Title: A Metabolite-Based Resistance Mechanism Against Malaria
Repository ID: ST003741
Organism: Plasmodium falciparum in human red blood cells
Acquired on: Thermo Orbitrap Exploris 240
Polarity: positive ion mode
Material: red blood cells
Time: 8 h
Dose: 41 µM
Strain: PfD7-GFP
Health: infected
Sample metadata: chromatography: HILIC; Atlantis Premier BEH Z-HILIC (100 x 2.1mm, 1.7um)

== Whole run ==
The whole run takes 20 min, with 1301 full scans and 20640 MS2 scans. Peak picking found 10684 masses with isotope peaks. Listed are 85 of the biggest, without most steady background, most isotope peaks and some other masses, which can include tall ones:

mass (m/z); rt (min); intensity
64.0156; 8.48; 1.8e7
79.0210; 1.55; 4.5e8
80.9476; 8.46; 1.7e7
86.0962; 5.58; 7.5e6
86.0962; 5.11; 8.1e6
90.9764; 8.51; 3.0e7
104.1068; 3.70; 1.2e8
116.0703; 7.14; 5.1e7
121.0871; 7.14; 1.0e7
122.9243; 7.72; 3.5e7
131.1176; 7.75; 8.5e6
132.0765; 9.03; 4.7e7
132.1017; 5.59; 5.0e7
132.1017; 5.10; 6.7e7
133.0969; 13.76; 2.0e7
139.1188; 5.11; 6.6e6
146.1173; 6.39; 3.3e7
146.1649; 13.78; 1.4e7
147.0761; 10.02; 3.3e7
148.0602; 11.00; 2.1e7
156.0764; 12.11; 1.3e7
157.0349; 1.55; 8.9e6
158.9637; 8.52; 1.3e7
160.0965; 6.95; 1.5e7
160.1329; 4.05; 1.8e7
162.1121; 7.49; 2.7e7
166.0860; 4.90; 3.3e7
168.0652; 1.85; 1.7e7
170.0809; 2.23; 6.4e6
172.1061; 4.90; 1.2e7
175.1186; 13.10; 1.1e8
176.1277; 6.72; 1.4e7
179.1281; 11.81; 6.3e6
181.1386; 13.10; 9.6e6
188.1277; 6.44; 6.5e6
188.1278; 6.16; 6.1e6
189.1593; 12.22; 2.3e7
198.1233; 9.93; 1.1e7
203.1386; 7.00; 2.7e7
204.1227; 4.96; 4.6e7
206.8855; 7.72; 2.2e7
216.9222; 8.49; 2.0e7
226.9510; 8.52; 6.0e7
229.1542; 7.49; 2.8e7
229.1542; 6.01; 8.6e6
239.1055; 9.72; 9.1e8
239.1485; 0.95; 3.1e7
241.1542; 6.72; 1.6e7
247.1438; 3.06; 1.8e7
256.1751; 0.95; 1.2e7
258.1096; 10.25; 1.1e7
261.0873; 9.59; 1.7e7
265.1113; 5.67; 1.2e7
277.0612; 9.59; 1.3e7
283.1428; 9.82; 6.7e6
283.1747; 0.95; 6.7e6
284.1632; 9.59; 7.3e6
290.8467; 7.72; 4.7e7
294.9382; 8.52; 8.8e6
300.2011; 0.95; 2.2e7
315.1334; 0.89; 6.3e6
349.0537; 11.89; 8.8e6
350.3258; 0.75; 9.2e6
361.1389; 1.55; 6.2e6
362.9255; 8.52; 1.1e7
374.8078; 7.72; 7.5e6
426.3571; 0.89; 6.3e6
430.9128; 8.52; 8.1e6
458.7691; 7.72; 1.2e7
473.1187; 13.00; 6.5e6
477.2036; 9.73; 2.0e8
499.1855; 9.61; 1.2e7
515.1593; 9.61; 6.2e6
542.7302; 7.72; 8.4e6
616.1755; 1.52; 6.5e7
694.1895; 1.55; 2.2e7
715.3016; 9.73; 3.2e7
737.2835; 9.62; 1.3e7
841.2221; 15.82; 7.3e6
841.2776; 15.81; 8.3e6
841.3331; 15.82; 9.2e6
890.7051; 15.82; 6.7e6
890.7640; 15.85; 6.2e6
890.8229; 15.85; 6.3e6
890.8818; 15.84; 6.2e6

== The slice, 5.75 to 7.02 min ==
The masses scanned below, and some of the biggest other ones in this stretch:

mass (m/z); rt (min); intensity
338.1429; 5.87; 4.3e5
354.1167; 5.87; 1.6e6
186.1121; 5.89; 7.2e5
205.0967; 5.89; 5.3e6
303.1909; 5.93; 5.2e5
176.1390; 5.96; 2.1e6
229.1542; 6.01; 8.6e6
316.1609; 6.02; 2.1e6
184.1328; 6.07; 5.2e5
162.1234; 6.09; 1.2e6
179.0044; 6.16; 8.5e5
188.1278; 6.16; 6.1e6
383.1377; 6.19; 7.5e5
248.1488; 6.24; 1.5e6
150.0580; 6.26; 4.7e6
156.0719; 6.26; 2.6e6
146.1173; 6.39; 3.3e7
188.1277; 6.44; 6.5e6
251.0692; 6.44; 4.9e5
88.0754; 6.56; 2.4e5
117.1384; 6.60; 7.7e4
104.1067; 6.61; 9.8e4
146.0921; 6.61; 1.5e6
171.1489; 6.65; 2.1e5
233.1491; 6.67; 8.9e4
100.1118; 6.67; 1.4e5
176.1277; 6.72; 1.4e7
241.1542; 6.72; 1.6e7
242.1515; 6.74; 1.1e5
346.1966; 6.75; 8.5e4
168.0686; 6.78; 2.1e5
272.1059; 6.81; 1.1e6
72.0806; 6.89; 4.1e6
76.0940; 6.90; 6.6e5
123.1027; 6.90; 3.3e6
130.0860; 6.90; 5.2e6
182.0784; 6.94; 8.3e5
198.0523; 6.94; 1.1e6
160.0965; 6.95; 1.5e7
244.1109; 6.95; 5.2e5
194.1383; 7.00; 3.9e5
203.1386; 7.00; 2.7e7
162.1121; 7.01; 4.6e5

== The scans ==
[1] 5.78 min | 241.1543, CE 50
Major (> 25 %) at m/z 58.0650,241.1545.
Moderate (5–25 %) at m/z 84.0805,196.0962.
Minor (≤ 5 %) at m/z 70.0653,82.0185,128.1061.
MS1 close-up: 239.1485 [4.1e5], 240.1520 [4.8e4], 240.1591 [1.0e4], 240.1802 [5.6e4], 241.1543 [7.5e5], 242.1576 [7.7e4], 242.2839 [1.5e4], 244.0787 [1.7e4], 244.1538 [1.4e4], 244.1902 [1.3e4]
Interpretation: Composition C12H21N2O3+; not identified further.
Fragment ions:
- 58.0650 C3H8N+
- 70.0653 C4H8N+
- 84.0805 C5H10N+
- 128.1061 C7H14NO+
- 196.0962 C10H14NO3+ loss of C2H7N
- 241.1545 C12H21N2O3+ precursor

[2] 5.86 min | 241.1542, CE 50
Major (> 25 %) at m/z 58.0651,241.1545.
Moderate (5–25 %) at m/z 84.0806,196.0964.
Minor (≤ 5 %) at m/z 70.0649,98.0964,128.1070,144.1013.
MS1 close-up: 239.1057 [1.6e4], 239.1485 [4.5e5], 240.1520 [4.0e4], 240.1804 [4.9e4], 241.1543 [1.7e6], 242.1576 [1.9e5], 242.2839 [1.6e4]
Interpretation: Composition C12H21N2O3+; not identified further. Likely class: Carboxylic acids and derivatives.
Fragment ions:
- 58.0651 C3H8N+
- 70.0649 C4H8N+
- 84.0806 C5H10N+
- 98.0964 C6H12N+
- 128.1070 C7H14NO+
- 144.1013 C7H14NO2+ loss of C5H7NO
- 196.0964 C10H14NO3+ loss of C2H7N
- 241.1545 C12H21N2O3+ precursor

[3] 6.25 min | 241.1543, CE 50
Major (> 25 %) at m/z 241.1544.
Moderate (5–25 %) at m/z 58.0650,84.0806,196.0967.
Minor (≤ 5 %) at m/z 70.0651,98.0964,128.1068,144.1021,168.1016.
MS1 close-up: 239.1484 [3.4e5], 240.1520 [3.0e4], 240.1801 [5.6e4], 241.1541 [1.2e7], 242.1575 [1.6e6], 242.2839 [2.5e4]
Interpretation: Composition C12H21N2O3+; not identified further.
Fragment ions:
- 58.0650 C3H8N+
- 70.0651 C4H8N+
- 84.0806 C5H10N+
- 98.0964 C6H12N+
- 128.1068 C7H14NO+
- 144.1021 C7H14NO2+ loss of C5H7NO
- 168.1016 C9H14NO2+ loss of C3H7NO
- 196.0967 C10H14NO3+ loss of C2H7N
- 241.1544 C12H21N2O3+ precursor

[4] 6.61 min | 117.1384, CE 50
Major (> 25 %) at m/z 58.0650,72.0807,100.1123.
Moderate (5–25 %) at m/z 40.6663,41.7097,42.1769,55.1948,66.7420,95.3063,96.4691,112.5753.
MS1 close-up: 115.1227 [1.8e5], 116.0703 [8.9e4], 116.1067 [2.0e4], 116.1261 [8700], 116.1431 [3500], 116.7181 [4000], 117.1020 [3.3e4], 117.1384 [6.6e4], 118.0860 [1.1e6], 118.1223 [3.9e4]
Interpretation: Ion C6H17N2+, likely [M+H]+ of C6H16N2; structure open.
Fragment ions:
- 58.0650 C3H8N+ loss of C3H9N
- 72.0807 C4H10N+ loss of C2H7N
- 100.1123 C6H14N+ loss of NH3

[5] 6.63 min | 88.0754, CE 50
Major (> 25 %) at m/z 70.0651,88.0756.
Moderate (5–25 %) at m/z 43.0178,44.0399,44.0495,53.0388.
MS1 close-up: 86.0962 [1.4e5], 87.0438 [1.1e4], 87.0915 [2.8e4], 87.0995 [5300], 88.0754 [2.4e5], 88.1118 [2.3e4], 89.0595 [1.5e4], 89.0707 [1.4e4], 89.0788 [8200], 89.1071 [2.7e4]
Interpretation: Composition C4H10NO+; not identified further.
Fragment ions:
- 43.0178 C2H3O+ loss of C2H7N
- 44.0495 C2H6N+ loss of C2H4O
- 53.0388 C4H5+ loss of H2O + NH3
- 70.0651 C4H8N+ loss of H2O
- 88.0756 C4H10NO+ precursor

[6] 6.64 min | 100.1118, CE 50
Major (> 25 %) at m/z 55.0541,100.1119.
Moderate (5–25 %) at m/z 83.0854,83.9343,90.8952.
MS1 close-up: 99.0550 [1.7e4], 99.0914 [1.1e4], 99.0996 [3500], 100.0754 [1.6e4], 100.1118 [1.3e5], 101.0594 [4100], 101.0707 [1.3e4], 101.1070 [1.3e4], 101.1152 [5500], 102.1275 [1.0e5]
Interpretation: Composition C6H14N+; not identified further.
Fragment ions:
- 55.0541 C4H7+ loss of C2H7N
- 83.0854 C6H11+ loss of NH3
- 100.1119 C6H14N+ precursor

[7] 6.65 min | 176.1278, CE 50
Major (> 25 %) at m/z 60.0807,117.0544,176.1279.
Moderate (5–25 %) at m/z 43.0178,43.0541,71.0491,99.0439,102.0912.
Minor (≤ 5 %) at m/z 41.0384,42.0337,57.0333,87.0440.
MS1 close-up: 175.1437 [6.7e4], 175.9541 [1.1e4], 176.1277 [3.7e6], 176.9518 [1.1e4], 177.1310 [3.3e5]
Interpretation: Level 3: related to the [M+H]+ ion of Carnitine, C[N+](C)(C)CC(O)CC(=O)[O-], with +CH2 (+14.0157 Da). Likely C8H17NO3, observed as [M+H]+. Most simply one more CH2 (methylated form or homolog), position undetermined.
Fragment ions:
- 41.0384 C3H5+
- 43.0178 C2H3O+
- 43.0541 C3H7+
- 57.0333 C3H5O+
- 60.0807 C3H10N+
- 71.0491 C4H7O+
- 99.0439 C5H7O2+
- 102.0912 C5H12NO+ loss of C3H6O2
- 117.0544 C5H9O3+ loss of C3H9N
- 176.1279 C8H18NO3+ precursor

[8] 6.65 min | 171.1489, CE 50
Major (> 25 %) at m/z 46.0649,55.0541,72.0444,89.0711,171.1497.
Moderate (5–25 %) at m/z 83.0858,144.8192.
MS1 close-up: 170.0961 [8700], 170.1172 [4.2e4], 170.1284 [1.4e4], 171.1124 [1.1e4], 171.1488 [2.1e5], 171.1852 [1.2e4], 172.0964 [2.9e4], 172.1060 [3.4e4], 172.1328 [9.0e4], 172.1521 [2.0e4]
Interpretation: [M+H]+ of C9H18N2O: 3-Cyclohexyl-1,1-dimethylurea, CN(C)C(=O)NC1CCCCC1.
Fragment ions:
- 46.0649 C2H8N+
- 55.0541 C4H7+
- 72.0444 C3H6NO+ loss of C6H13N
- 83.0858 C6H11+ loss of C3H8N2O
- 89.0711 C3H9N2O+ loss of C6H10
- 171.1497 C9H19N2O+ precursor
Chance of each structure for C9H18N2O [M+H]+:
- 0.92 3-Cyclohexyl-1,1-dimethylurea, CN(C)C(=O)NC1CCCCC1
- 0.08 something else

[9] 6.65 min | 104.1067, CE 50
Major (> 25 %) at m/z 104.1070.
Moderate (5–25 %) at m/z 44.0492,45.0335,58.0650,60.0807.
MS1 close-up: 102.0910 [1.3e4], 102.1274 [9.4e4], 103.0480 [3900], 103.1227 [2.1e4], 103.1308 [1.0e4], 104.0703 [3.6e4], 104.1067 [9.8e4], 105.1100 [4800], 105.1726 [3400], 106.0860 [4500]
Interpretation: Composition C5H14NO+; not identified further.
Fragment ions:
- 44.0492 C2H6N+ loss of C3H8O
- 45.0335 C2H5O+ loss of C3H9N
- 58.0650 C3H8N+ loss of C2H6O
- 60.0807 C3H10N+ loss of C2H4O
- 104.1070 C5H14NO+ precursor

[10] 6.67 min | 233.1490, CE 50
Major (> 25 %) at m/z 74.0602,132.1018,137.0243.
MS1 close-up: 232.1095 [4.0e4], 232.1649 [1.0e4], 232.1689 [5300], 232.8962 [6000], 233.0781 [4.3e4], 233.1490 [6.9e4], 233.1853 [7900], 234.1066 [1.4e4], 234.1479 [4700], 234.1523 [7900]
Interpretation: Ion C10H21N2O4+, likely [M+H]+ of C10H20N2O4; structure open. Likely class: Carboxylic acids and derivatives.
Fragment ions:
- 74.0602 C3H8NO+
- 132.1018 C6H14NO2+

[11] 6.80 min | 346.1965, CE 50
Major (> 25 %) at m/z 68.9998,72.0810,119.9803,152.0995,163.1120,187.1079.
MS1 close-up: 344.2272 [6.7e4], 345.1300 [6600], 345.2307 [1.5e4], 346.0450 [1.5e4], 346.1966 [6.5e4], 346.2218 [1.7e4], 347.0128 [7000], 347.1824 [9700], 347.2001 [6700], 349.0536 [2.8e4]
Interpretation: Tentative composition C15H28N3O6+. This scan alone may not settle the call.
Fragment ions:
- 72.0810 C4H10N+
- 163.1120 C11H15O+
- 187.1079 C8H15N2O3+

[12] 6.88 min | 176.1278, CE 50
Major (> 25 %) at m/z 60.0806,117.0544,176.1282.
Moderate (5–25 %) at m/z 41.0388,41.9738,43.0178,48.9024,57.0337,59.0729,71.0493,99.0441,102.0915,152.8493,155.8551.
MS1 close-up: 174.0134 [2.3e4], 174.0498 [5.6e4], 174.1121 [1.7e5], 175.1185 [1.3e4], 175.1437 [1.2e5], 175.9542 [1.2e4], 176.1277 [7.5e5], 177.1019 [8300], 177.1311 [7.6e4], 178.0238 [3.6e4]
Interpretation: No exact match. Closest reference: Carnitine, C[N+](C)(C)CC(O)CC(=O)[O-] ([M+H]+ 162.1125), shifted by +14.0157 (+CH2). Ion C8H18NO3+, neutral C8H17NO3. Likely change: one more CH2 (methylated form or homolog). The link is tentative.
Fragment ions:
- 41.0388 C3H5+
- 43.0178 C2H3O+
- 57.0337 C3H5O+
- 60.0806 C3H10N+
- 71.0493 C4H7O+
- 99.0441 C5H7O2+
- 102.0915 C5H12NO+ loss of C3H6O2
- 117.0544 C5H9O3+ loss of C3H9N
- 176.1282 C8H18NO3+ precursor

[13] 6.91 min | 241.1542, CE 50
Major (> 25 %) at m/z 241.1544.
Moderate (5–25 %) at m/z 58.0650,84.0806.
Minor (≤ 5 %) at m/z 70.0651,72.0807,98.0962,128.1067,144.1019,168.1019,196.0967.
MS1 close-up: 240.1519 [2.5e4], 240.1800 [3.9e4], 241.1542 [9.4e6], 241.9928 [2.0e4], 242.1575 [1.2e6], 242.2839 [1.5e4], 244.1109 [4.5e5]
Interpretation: Composition C12H21N2O3+; not identified further.
Fragment ions:
- 58.0650 C3H8N+
- 70.0651 C4H8N+
- 84.0806 C5H10N+
- 98.0962 C6H12N+
- 128.1067 C7H14NO+
- 144.1019 C7H14NO2+ loss of C5H7NO
- 168.1019 C9H14NO2+ loss of C3H7NO
- 196.0967 C10H14NO3+ loss of C2H7N
- 241.1544 C12H21N2O3+ precursor

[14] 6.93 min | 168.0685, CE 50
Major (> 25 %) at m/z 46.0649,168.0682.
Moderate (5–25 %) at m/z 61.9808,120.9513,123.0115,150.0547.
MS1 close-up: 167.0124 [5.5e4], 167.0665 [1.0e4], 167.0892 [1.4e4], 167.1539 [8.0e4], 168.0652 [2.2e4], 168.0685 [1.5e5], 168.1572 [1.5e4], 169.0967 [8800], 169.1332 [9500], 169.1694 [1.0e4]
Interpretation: Likely 3-(dimethylamino)propane-1-sulfonic acid, CN(C)CCCS(=O)(=O)O (C5H13NO3S, [M+H]+).

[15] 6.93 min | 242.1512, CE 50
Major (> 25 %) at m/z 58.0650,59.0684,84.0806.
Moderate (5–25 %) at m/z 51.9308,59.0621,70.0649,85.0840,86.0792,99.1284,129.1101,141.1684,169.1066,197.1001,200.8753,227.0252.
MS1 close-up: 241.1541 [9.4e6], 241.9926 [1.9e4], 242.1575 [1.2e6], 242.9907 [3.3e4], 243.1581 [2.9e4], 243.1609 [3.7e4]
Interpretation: Small ions: 84.0806 C5H10N+, 70.0649 C4H8N+, 58.0650 C3H8N+. The spectrum may be mixed.

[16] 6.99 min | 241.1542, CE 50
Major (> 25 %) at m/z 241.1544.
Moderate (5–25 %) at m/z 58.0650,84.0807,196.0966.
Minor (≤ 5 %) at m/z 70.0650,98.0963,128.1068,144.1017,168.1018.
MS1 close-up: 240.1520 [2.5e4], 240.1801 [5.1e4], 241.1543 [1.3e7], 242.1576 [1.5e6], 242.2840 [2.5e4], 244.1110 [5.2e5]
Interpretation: Composition C12H21N2O3+; not identified further.
Fragment ions:
- 58.0650 C3H8N+
- 70.0650 C4H8N+
- 84.0807 C5H10N+
- 98.0963 C6H12N+
- 128.1068 C7H14NO+
- 144.1017 C7H14NO2+ loss of C5H7NO
- 168.1018 C9H14NO2+ loss of C3H7NO
- 196.0966 C10H14NO3+ loss of C2H7N
- 241.1544 C12H21N2O3+ precursor

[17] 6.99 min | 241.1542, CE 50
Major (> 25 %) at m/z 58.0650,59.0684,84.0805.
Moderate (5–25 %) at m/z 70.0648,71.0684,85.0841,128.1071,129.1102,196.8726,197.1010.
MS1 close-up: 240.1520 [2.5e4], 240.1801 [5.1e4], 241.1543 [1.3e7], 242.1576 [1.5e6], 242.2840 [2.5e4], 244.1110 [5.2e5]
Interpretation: Composition C12H21N2O3+; not identified further.
Fragment ions:
- 58.0650 C3H8N+
- 70.0648 C4H8N+
- 84.0805 C5H10N+
- 128.1071 C7H14NO+
Chance of each structure for C12H17NO3 [M+NH4]+:
- 0.15 Ethamivan, CCN(CC)C(=O)c1ccc(O)c(OC)c1
- 0.85 something else

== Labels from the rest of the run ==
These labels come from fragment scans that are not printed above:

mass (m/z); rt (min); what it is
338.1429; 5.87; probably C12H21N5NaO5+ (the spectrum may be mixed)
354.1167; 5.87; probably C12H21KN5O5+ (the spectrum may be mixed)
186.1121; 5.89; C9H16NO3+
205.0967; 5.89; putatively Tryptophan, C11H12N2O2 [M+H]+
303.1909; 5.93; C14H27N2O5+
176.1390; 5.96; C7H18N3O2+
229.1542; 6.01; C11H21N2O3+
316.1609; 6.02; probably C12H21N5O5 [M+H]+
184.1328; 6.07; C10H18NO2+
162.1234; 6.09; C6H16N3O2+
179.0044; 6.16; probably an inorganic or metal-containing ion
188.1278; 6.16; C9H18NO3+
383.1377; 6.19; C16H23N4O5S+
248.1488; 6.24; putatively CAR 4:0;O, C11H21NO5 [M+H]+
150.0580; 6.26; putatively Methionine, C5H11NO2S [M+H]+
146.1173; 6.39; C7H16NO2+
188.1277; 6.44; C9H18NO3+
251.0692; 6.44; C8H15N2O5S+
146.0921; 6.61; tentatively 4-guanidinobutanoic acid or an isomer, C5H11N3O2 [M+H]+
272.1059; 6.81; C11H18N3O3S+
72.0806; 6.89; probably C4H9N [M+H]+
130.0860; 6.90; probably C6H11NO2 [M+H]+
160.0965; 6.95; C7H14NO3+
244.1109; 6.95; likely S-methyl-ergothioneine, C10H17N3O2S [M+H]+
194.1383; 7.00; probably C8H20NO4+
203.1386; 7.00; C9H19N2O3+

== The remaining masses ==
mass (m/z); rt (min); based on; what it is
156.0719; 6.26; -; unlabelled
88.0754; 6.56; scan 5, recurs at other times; C4H10NO+ (perhaps background, or a peak's tail)
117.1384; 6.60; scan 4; probably C6H16N2 [M+H]+
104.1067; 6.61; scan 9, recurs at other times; C5H14NO+ (perhaps background, or a peak's tail)
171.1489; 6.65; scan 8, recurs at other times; 3-Cyclohexyl-1,1-dimethylurea, C9H18N2O [M+H]+ (perhaps background, or a peak's tail)
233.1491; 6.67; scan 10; probably C10H20N2O4 [M+H]+
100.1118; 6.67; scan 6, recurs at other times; C6H14N+ (perhaps background, or a peak's tail)
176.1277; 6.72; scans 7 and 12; probably C8H17NO3 [M+H]+
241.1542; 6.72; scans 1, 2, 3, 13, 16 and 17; C12H21N2O3+
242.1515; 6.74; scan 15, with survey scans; probably an isotope peak of 241.1542
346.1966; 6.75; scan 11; tentatively C15H28N3O6+
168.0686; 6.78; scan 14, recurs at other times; likely 3-(dimethylamino)propane-1-sulfonic acid, C5H13NO3S [M+H]+, usually a lab contaminant (perhaps background, or a peak's tail)
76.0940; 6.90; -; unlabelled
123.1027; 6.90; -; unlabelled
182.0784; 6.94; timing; probably [M+Na]+ of the molecule that gives 160.0965 (C7H13NO3)
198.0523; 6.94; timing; probably [M+K]+ of the molecule that gives 160.0965 (C7H13NO3)
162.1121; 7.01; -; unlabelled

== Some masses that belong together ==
- At 6.95 min, 3 masses probably come from one molecule, C7H13NO3: 160.0965 [M+H]+, 182.0784 [M+Na]+ and 198.0523 [M+K]+.